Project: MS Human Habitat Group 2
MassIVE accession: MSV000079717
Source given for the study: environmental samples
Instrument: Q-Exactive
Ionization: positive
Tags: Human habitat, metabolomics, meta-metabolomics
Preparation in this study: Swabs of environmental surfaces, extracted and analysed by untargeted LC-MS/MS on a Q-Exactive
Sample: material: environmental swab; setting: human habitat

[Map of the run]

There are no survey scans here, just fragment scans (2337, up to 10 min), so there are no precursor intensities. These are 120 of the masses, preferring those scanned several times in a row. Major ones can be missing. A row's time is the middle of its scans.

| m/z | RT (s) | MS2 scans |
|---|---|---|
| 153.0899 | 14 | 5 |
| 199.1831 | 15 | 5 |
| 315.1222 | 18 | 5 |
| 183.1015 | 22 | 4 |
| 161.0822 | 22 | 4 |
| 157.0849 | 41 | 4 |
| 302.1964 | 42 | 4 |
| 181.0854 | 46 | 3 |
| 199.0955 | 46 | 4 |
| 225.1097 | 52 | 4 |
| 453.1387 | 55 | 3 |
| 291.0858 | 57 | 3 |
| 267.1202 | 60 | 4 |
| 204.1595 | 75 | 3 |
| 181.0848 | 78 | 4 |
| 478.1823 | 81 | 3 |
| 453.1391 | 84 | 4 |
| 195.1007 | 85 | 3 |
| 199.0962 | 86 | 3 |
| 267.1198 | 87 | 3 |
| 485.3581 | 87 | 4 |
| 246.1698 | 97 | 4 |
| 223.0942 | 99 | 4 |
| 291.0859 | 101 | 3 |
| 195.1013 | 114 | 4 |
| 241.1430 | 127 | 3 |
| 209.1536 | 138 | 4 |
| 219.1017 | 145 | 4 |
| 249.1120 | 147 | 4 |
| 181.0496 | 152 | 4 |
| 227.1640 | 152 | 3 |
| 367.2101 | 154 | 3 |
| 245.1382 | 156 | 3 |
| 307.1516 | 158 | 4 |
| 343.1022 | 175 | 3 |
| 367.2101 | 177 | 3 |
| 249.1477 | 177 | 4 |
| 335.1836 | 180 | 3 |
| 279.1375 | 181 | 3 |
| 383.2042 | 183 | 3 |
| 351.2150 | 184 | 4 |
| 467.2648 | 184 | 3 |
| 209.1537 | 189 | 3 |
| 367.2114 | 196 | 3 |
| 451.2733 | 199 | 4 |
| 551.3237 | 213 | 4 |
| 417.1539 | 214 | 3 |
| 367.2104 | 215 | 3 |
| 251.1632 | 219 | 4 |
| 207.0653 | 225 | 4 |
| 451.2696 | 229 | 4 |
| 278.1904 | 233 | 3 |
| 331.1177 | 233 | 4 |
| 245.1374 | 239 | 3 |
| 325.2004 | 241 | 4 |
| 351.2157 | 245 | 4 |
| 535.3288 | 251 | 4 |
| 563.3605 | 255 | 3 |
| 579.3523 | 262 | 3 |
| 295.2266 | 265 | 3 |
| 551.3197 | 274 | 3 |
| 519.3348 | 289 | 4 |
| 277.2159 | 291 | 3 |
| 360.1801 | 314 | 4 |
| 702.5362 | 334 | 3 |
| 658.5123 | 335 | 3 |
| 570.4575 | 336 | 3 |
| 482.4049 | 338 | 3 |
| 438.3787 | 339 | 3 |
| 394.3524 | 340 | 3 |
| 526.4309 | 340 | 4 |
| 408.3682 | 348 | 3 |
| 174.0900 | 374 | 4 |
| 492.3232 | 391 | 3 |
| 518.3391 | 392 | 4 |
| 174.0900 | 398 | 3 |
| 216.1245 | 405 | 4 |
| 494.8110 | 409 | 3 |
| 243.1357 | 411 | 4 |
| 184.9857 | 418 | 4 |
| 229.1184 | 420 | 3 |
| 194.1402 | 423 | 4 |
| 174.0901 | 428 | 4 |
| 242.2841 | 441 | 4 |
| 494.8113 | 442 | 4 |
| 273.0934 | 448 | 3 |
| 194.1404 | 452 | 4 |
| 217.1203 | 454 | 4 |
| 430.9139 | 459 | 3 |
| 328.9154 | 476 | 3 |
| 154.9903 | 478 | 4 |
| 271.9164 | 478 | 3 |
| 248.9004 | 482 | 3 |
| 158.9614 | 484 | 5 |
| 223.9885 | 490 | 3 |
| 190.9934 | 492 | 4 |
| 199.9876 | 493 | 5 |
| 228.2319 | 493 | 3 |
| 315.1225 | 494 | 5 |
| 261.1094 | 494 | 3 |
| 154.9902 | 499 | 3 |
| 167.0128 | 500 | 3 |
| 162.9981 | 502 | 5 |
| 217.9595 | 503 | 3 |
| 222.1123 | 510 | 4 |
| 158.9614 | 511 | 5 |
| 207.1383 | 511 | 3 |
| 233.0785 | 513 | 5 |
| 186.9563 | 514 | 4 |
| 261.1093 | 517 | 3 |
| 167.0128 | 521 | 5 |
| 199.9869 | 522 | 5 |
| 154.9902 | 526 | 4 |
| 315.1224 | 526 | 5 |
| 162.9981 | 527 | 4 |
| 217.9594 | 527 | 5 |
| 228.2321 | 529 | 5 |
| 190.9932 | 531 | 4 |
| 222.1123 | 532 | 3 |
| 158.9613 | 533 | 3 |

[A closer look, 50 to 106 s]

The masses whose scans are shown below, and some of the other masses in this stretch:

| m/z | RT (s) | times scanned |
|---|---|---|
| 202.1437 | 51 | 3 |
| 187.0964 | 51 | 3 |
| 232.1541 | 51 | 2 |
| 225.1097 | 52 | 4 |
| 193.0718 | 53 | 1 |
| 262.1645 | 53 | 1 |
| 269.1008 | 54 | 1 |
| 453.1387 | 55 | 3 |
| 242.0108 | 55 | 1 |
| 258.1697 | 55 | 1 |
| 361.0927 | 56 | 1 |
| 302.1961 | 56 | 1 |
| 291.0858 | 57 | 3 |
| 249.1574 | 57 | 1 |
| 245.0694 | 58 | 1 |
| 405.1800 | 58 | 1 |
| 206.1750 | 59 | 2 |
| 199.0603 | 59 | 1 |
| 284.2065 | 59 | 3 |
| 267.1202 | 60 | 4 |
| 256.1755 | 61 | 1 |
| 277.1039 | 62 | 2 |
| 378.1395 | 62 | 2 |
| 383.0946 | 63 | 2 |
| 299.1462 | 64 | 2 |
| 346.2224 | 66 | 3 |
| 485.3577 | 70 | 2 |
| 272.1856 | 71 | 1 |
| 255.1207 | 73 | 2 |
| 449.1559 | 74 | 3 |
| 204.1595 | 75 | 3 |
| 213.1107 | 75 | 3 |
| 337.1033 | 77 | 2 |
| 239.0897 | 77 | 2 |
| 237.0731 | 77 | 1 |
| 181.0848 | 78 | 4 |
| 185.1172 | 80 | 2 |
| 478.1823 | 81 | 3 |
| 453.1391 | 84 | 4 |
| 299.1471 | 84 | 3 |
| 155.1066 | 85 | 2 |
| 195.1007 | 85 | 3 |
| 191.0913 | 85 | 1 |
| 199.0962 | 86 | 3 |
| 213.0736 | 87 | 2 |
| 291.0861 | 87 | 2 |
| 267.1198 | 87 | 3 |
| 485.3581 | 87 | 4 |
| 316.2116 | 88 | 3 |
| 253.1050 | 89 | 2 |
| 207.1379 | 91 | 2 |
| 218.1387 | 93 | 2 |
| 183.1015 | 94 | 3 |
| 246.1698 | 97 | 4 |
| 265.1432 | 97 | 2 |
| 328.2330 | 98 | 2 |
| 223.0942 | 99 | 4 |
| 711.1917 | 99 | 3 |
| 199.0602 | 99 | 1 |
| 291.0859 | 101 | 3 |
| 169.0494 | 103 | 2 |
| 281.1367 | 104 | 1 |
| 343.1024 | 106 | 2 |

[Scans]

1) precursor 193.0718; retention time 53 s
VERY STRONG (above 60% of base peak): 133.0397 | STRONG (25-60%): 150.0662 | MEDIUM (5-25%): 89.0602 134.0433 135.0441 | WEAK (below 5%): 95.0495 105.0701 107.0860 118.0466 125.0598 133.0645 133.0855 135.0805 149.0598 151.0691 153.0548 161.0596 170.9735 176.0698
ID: Ion C8H9N4O2+, likely [M+H]+ of C8H8N4O2; structure open. Confidence 0.80.
Peaks:
m/z 133.0397 C7H5N2O+ loss of CH4N2O
m/z 150.0662 C7H8N3O+ loss of HNCO

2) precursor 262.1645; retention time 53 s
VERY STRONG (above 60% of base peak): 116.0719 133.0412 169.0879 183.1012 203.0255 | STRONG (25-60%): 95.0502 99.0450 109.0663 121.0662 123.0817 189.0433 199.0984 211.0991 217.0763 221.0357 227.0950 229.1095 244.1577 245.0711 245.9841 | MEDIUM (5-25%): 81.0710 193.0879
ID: Ion formula probably C12H24NO5+.

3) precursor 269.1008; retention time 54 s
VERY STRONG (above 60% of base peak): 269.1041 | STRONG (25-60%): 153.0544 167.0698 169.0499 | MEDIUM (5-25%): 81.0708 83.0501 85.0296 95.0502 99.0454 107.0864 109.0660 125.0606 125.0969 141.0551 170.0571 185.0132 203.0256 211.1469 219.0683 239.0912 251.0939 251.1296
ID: Neutral losses: CH2O to 239.0912. Formula candidates: C13H17O6+, score 0.70. Top candidate: [M+H]+ of C13H16O6. Assuming C13H17O6+: peaks explained: 239.0912 C12H15O5+, 169.0499 C8H9O4+, 167.0698 C9H11O3+, 153.0544 C8H9O3+, 141.0551 C7H9O3+, 125.0606 C7H9O2+, 107.0864 C8H11+, 95.0502 C6H7O+, 83.0501 C5H7O+, 81.0708 C6H9+.

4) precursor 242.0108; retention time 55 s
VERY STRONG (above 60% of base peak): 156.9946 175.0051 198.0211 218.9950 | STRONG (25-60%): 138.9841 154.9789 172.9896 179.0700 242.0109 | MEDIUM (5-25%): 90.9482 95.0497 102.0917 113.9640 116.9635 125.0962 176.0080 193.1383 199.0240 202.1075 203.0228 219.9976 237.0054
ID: Reads as iron adduct ion (FeC8H12NO4+). Confidence 0.91.

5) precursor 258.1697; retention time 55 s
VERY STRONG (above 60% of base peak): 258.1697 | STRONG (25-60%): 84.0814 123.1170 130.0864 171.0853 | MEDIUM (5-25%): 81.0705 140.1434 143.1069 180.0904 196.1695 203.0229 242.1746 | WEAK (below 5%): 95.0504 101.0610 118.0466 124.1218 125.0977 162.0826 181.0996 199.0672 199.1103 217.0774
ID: Ion formula probably C13H24NO4+. Confidence 0.59.
Peaks:
m/z 81.0705 C6H9+
m/z 84.0814 C5H10N+
m/z 123.1170 C9H15+
m/z 130.0864 C6H12NO2+
m/z 140.1434 C9H18N+
m/z 143.1069 C8H15O2+
m/z 196.1695 C12H22NO+ loss of CH2O3
m/z 258.1697 C13H24NO4+ precursor

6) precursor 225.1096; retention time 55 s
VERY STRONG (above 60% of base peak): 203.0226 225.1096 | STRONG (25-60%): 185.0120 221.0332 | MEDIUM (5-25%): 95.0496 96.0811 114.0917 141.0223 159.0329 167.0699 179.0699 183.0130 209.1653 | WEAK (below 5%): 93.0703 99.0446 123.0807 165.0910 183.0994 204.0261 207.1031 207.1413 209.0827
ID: Ion C10H18NaO4+, likely [M+Na]+ of C10H18O4; structure open. Some main peaks are unassigned, so the spectrum may be mixed.

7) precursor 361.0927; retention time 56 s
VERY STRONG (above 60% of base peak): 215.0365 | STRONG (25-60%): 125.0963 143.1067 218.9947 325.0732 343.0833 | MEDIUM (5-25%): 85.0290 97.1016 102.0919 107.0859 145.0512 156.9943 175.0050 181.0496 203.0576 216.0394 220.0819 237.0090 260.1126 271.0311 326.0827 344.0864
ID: Neutral losses: H2O to 343.0833, 2 H2O to 325.0732, C6H10O4 to 215.0365. Fragments with one fitting formula: 145.0512 C7H5N4+, 143.1067 C8H15O2+, 107.0859 C8H11+, 102.0919 C5H12NO+, 97.1016 C7H13+, 85.0290 C4H5O2+.

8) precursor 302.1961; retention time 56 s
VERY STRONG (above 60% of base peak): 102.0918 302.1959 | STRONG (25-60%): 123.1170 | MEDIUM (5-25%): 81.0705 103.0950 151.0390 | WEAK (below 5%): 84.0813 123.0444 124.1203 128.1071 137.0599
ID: Likely CC1(C)CC(OC(=O)CCC(=O)O)CC(C)(C)N1CCO (C15H27NO5, [M+H]+). Confidence 0.71.
Ranked candidates for C15H27NO5 [M+H]+:
CC1(C)CC(OC(=O)CCC(=O)O)CC(C)(C)N1CCO: 0.71
other: 0.29
Peaks:
m/z 81.0705 C6H9+
m/z 102.0918 C5H12NO+
m/z 123.1170 C9H15+
m/z 137.0599 C8H9O2+
m/z 151.0390 C8H7O3+
m/z 302.1959 C15H28NO5+ precursor

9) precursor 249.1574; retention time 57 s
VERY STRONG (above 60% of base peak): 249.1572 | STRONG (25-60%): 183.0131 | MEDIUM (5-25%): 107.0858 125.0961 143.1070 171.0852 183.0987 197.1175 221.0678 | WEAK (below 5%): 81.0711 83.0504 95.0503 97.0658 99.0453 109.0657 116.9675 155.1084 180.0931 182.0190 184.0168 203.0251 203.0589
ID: The ion is C12H22N2NaO2+. A better scan would help confirm this.

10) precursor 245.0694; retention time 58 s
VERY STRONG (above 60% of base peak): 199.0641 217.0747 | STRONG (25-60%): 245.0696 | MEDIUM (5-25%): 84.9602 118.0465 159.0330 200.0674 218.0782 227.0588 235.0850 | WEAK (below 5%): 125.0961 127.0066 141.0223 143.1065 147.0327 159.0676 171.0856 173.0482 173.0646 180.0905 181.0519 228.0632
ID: Reads as metal adduct ion. Confidence 0.85.

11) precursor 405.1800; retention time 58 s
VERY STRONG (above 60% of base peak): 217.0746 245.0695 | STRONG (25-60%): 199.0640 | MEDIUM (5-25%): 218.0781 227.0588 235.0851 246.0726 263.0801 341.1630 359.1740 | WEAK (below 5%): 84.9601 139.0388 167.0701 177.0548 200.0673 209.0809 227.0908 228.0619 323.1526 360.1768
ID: Formula candidates: C16H29N4O6S+, score 0.34.

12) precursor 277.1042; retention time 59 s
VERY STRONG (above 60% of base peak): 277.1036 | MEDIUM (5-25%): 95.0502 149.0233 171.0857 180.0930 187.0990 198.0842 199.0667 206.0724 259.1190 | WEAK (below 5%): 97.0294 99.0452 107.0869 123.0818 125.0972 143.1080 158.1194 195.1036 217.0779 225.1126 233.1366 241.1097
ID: Ion formula probably C13H18NaO5+. A better scan would help confirm this.

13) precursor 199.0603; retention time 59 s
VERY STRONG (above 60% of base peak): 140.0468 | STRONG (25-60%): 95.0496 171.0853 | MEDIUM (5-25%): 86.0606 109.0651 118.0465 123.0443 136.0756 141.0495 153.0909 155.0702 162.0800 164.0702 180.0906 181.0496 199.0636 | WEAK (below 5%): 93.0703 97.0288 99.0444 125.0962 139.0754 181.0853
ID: Tentatively Syringic acid, COc1cc(C(=O)O)cc(OC)c1O or a related isomer (C9H10O5, [M+H]+). Confidence 0.53. Class: Benzene and substituted derivatives.
Ranked candidates for C9H10O5 [M+H]+:
Syringic acid, COc1cc(C(=O)O)cc(OC)c1O: 0.25
3-Hydroxy-4,5-dimethoxybenzoic acid, COc1cc(C(=O)O)cc(O)c1OC: 0.16
other: 0.59
Peaks:
m/z 95.0496 C6H7O+
m/z 97.0288 C5H5O2+
m/z 99.0444 C5H7O2+
m/z 109.0651 C7H9O+ loss of C2H2O4
m/z 123.0443 C7H7O2+ loss of C2H4O3
m/z 140.0468 C7H8O3+•
m/z 155.0702 C8H11O3+ loss of CO2
m/z 181.0496 C9H9O4+ loss of H2O

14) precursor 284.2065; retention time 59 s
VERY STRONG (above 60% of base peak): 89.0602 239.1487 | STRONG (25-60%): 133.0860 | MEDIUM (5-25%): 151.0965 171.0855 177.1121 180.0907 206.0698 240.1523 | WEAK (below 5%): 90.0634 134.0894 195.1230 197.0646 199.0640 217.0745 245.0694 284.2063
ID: Tentatively 3,6,9,12,15-Pentaoxaheptadecan-1-ol, CCOCCOCCOCCOCCOCCO (C12H26O6, [M+NH4]+). Confidence 0.54. Class: Organooxygen compounds.
Ranked candidates for C12H26O6 [M+NH4]+:
3,6,9,12,15-Pentaoxaheptadecan-1-ol, CCOCCOCCOCCOCCOCCO: 0.54
other: 0.46
Peaks:
m/z 89.0602 C4H9O2+
m/z 133.0860 C6H13O3+
m/z 151.0965 C6H15O4+
m/z 239.1487 C10H23O6+ loss of C2H7N
m/z 284.2063 C12H30NO6+ precursor

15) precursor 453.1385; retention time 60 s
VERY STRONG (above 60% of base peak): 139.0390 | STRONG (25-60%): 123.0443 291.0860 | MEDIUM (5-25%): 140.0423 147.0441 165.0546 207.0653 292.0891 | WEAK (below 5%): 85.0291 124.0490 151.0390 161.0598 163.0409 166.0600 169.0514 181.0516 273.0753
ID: Tentatively Catechin 7-O-glucopyranoside, OCC1OC(Oc2cc(O)c3c(c2)OC(c2ccc(O)c(O)c2)C(O)C3)C(O)C(O)C1O or a related isomer (C21H24O11, [M+H]+). Confidence 0.50. Class: Flavonoids.
Peaks:
m/z 123.0443 C7H7O2+
m/z 139.0390 C7H7O3+
m/z 147.0441 C9H7O2+
m/z 165.0546 C9H9O3+
m/z 207.0653 C11H11O4+
m/z 291.0860 C15H15O6+

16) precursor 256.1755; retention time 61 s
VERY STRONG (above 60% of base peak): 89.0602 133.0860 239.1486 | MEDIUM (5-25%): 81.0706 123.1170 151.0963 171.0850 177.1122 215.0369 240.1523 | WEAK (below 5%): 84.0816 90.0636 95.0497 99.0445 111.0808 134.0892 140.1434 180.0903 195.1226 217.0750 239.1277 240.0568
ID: Likely pentaethylene glycol, OCCOCCOCCOCCOCCO (C10H22O6, [M+NH4]+). Confidence 0.79. Class: Organooxygen compounds.
Ranked candidates for C10H22O6 [M+NH4]+:
pentaethylene glycol, OCCOCCOCCOCCOCCO: 0.79
other: 0.21
Peaks:
m/z 81.0706 C6H9+
m/z 89.0602 C4H9O2+
m/z 111.0808 C7H11O+
m/z 123.1170 C9H15+
m/z 133.0860 C6H13O3+
m/z 151.0963 C6H15O4+
m/z 177.1122 C8H17O4+
m/z 239.1486 C10H23O6+ loss of NH3

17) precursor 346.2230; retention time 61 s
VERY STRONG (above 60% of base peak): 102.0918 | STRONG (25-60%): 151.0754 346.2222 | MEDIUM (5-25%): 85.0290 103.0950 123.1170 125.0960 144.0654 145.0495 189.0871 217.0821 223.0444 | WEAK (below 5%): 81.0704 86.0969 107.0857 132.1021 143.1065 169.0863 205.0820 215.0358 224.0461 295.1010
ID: Ion formula probably C17H32NO6+. A better scan would help confirm this. Confidence 0.64.
Ranked candidates for C17H31NO6 [M+H]+:
CC1(C)CC(OC(=O)CCC(=O)OCCO)CC(C)(C)N1CCO (in silico): 0.09
CC1(C)CC(OCCOC(=O)CCC(=O)O)CC(C)(C)N1CCO (in silico): 0.03
other: 0.88
Peaks:
m/z 81.0704 C6H9+
m/z 85.0290 C4H5O2+
m/z 86.0969 C5H12N+
m/z 102.0918 C5H12NO+
m/z 123.1170 C9H15+
m/z 143.1065 C8H15O2+
m/z 144.0654 C6H10NO3+
m/z 145.0495 C6H9O4+
m/z 151.0754 C9H11O2+
m/z 169.0863 C9H13O3+
m/z 346.2222 C17H32NO6+ precursor

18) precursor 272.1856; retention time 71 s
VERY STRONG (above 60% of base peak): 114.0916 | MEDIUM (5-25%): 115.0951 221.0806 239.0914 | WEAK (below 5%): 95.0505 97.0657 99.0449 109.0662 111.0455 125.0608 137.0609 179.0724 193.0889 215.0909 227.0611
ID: Ion C14H26NO4+, likely [M+H]+ of C14H25NO4; structure open. Confidence 0.84.
Peaks:
m/z 114.0916 C6H12NO+

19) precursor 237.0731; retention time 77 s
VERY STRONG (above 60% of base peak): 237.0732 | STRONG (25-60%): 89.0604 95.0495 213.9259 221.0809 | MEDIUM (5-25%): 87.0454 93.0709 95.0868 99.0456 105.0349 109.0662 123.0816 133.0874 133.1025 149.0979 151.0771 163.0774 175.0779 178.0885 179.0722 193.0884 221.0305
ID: The ion is C10H14NaO5+. This ion alone may not settle the call.

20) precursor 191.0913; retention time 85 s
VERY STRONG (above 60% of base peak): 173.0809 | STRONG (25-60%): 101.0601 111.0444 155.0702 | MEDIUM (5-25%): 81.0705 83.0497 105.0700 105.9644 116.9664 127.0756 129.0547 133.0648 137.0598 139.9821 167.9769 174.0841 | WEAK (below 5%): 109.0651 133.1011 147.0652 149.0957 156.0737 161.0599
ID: Tentatively 6-(2-hydroxyethoxy)-6-oxohexanoic acid, O=C(O)CCCCC(=O)OCCO (C8H14O5, [M+H]+). Confidence 0.51.
Ranked candidates for C8H14O5 [M+H]+:
6-(2-hydroxyethoxy)-6-oxohexanoic acid, O=C(O)CCCCC(=O)OCCO: 0.51
5-(2-hydroxy-1,3-dioxolan-2-yl)pentanoic acid, O=C(O)CCCCC1(O)OCCO1: 0.03
other: 0.46
Peaks:
m/z 81.0705 C6H9+
m/z 83.0497 C5H7O+
m/z 101.0601 C5H9O2+ loss of C3H6O3
m/z 109.0651 C7H9O+
m/z 111.0444 C6H7O2+
m/z 127.0756 C7H11O2+ loss of CH2O2 + H2O
m/z 129.0547 C6H9O3+ loss of C2H6O2
m/z 137.0598 C8H9O2+ loss of 3 H2O
m/z 147.0652 C6H11O4+ loss of C2H4O
m/z 155.0702 C8H11O3+ loss of 2 H2O
m/z 173.0809 C8H13O4+ loss of H2O

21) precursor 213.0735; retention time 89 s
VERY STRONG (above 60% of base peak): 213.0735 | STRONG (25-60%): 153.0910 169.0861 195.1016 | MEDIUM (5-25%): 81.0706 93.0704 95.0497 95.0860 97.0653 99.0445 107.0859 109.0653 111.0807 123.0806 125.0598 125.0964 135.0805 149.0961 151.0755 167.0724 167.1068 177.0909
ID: Comes out with scan 20, and the two masses fit one molecule, C8H14O5, as [M+H]+ there and [M+Na]+ here. The ion is then C8H14NaO5+.

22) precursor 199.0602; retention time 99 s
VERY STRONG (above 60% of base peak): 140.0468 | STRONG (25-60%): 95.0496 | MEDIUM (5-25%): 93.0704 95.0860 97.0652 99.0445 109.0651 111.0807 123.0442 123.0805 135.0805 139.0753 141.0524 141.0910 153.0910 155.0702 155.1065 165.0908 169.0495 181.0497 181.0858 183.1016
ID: Tentatively Syringic acid, COc1cc(C(=O)O)cc(OC)c1O or a related isomer (C9H10O5, [M+H]+). Confidence 0.52. Class: Benzene and substituted derivatives.
Ranked candidates for C9H10O5 [M+H]+:
Syringic acid, COc1cc(C(=O)O)cc(OC)c1O: 0.16
3-Hydroxy-4,5-dimethoxybenzoic acid, COc1cc(C(=O)O)cc(O)c1OC: 0.16
other: 0.68
Peaks:
m/z 93.0704 C7H9+
m/z 95.0496 C6H7O+
m/z 97.0652 C6H9O+
m/z 99.0445 C5H7O2+
m/z 109.0651 C7H9O+ loss of C2H2O4
m/z 111.0807 C7H11O+ loss of C2O4
m/z 123.0442 C7H7O2+ loss of C2H4O3
m/z 140.0468 C7H8O3+•
m/z 155.0702 C8H11O3+ loss of CO2
m/z 169.0495 C8H9O4+ loss of CH2O
m/z 181.0497 C9H9O4+ loss of H2O

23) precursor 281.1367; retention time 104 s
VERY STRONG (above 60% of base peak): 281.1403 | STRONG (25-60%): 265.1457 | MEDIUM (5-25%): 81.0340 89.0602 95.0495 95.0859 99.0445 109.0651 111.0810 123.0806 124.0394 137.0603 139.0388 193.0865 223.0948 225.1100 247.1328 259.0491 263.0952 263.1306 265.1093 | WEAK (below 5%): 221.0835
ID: Fragments with one fitting formula: 111.0810 C7H11O+, 109.0651 C7H9O+, 99.0445 C5H7O2+, 95.0859 C7H11+, 95.0495 C6H7O+, 89.0602 C4H9O2+, 81.0340 C5H5O+. Often a marker: 89.0602 (polyethylene glycol unit); isomers are possible.

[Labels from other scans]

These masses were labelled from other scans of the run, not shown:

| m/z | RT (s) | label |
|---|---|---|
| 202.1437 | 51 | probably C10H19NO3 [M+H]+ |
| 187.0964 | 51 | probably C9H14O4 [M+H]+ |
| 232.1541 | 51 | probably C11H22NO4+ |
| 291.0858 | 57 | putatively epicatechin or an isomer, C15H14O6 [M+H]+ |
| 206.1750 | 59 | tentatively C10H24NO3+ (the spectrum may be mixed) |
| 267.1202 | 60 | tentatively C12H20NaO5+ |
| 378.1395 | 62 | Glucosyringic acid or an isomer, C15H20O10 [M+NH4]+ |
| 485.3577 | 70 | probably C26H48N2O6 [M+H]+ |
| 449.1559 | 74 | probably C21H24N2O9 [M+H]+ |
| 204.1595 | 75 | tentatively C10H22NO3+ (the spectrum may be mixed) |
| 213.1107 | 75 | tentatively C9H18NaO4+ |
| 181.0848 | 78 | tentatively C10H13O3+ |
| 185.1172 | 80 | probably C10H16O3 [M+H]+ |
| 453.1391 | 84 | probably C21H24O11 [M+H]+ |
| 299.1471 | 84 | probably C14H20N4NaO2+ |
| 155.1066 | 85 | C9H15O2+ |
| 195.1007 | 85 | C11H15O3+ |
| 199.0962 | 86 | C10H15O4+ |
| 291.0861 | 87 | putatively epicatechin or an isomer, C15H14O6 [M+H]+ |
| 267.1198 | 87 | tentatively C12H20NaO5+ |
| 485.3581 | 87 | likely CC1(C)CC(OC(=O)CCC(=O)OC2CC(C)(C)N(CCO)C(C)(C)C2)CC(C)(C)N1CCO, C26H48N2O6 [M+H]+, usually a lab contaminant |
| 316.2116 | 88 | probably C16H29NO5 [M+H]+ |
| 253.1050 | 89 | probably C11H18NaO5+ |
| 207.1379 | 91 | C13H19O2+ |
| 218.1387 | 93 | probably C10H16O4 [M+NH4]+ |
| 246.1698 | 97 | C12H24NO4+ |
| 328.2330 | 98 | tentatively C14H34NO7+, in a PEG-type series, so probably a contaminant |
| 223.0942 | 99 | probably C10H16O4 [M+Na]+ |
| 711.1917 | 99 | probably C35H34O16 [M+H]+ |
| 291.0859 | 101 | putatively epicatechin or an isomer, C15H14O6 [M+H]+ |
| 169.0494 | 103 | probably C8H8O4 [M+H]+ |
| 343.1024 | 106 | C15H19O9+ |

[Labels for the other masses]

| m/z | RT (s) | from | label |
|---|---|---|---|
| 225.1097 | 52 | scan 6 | probably C10H18O4 [M+Na]+ (the spectrum may be mixed) |
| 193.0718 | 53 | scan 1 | probably C8H8N4O2 [M+H]+ |
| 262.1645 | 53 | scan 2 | tentatively C12H24NO5+ |
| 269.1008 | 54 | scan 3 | unlabelled |
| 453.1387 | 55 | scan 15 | tentatively Catechin 7-O-glucopyranoside or an isomer, C21H24O11 [M+H]+ |
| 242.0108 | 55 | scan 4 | probably an iron adduct ion |
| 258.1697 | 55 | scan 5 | tentatively C13H24NO4+ |
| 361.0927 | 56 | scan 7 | unlabelled |
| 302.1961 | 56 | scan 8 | likely CC1(C)CC(OC(=O)CCC(=O)O)CC(C)(C)N1CCO, C15H27NO5 [M+H]+, usually a lab contaminant |
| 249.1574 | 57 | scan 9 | probably C12H22N2NaO2+ |
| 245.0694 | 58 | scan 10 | probably a metal adduct ion |
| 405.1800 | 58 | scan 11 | unlabelled |
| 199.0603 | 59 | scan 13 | tentatively Syringic acid or an isomer, C9H10O5 [M+H]+ |
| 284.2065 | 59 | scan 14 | tentatively 3,6,9,12,15-Pentaoxaheptadecan-1-ol, C12H26O6 [M+NH4]+, usually a lab contaminant |
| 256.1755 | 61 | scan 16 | likely pentaethylene glycol, C10H22O6 [M+NH4]+, usually a lab contaminant |
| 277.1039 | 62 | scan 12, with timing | tentatively C13H18NaO5+, though it may just be [M+K]+ of the molecule that gives 256.1755 (likely pentaethylene glycol), usually a lab contaminant |
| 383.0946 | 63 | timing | probably [M+Na]+ of the molecule that gives 378.1395 (Glucosyringic acid or an isomer) |
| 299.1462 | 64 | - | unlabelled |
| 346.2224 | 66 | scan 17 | tentatively C17H32NO6+ |
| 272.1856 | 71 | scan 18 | probably C14H25NO4 [M+H]+ |
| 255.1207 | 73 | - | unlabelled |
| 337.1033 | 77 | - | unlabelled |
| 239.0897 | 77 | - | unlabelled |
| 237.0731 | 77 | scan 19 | probably C10H14NaO5+ |
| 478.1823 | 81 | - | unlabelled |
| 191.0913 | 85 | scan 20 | tentatively 6-(2-hydroxyethoxy)-6-oxohexanoic acid, C8H14O5 [M+H]+, usually a lab contaminant |
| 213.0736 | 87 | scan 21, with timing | probably [M+Na]+ of the molecule that gives 191.0913 (tentatively 6-(2-hydroxyethoxy)-6-oxohexanoic acid), usually a lab contaminant |
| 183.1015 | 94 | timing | probably [M+H-H2O]+ of the molecule that gives 218.1387 (C10H16O4) |
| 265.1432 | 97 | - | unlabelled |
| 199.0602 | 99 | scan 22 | tentatively Syringic acid or an isomer, C9H10O5 [M+H]+ |
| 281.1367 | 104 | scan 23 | unlabelled |

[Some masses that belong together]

- At 62 s, 2 masses probably come from one molecule, Glucosyringic acid or an isomer (C15H20O10): 378.1395 [M+NH4]+ and 383.0946 [M+Na]+.
- At 85 s, 2 masses probably come from one molecule, tentatively 6-(2-hydroxyethoxy)-6-oxohexanoic acid (C8H14O5), usually a lab contaminant: 191.0913 [M+H]+ and 213.0736 [M+Na]+.
- At 93 s, 2 masses probably come from one molecule, C10H16O4: 218.1387 [M+NH4]+ and 183.1015 [M+H-H2O]+.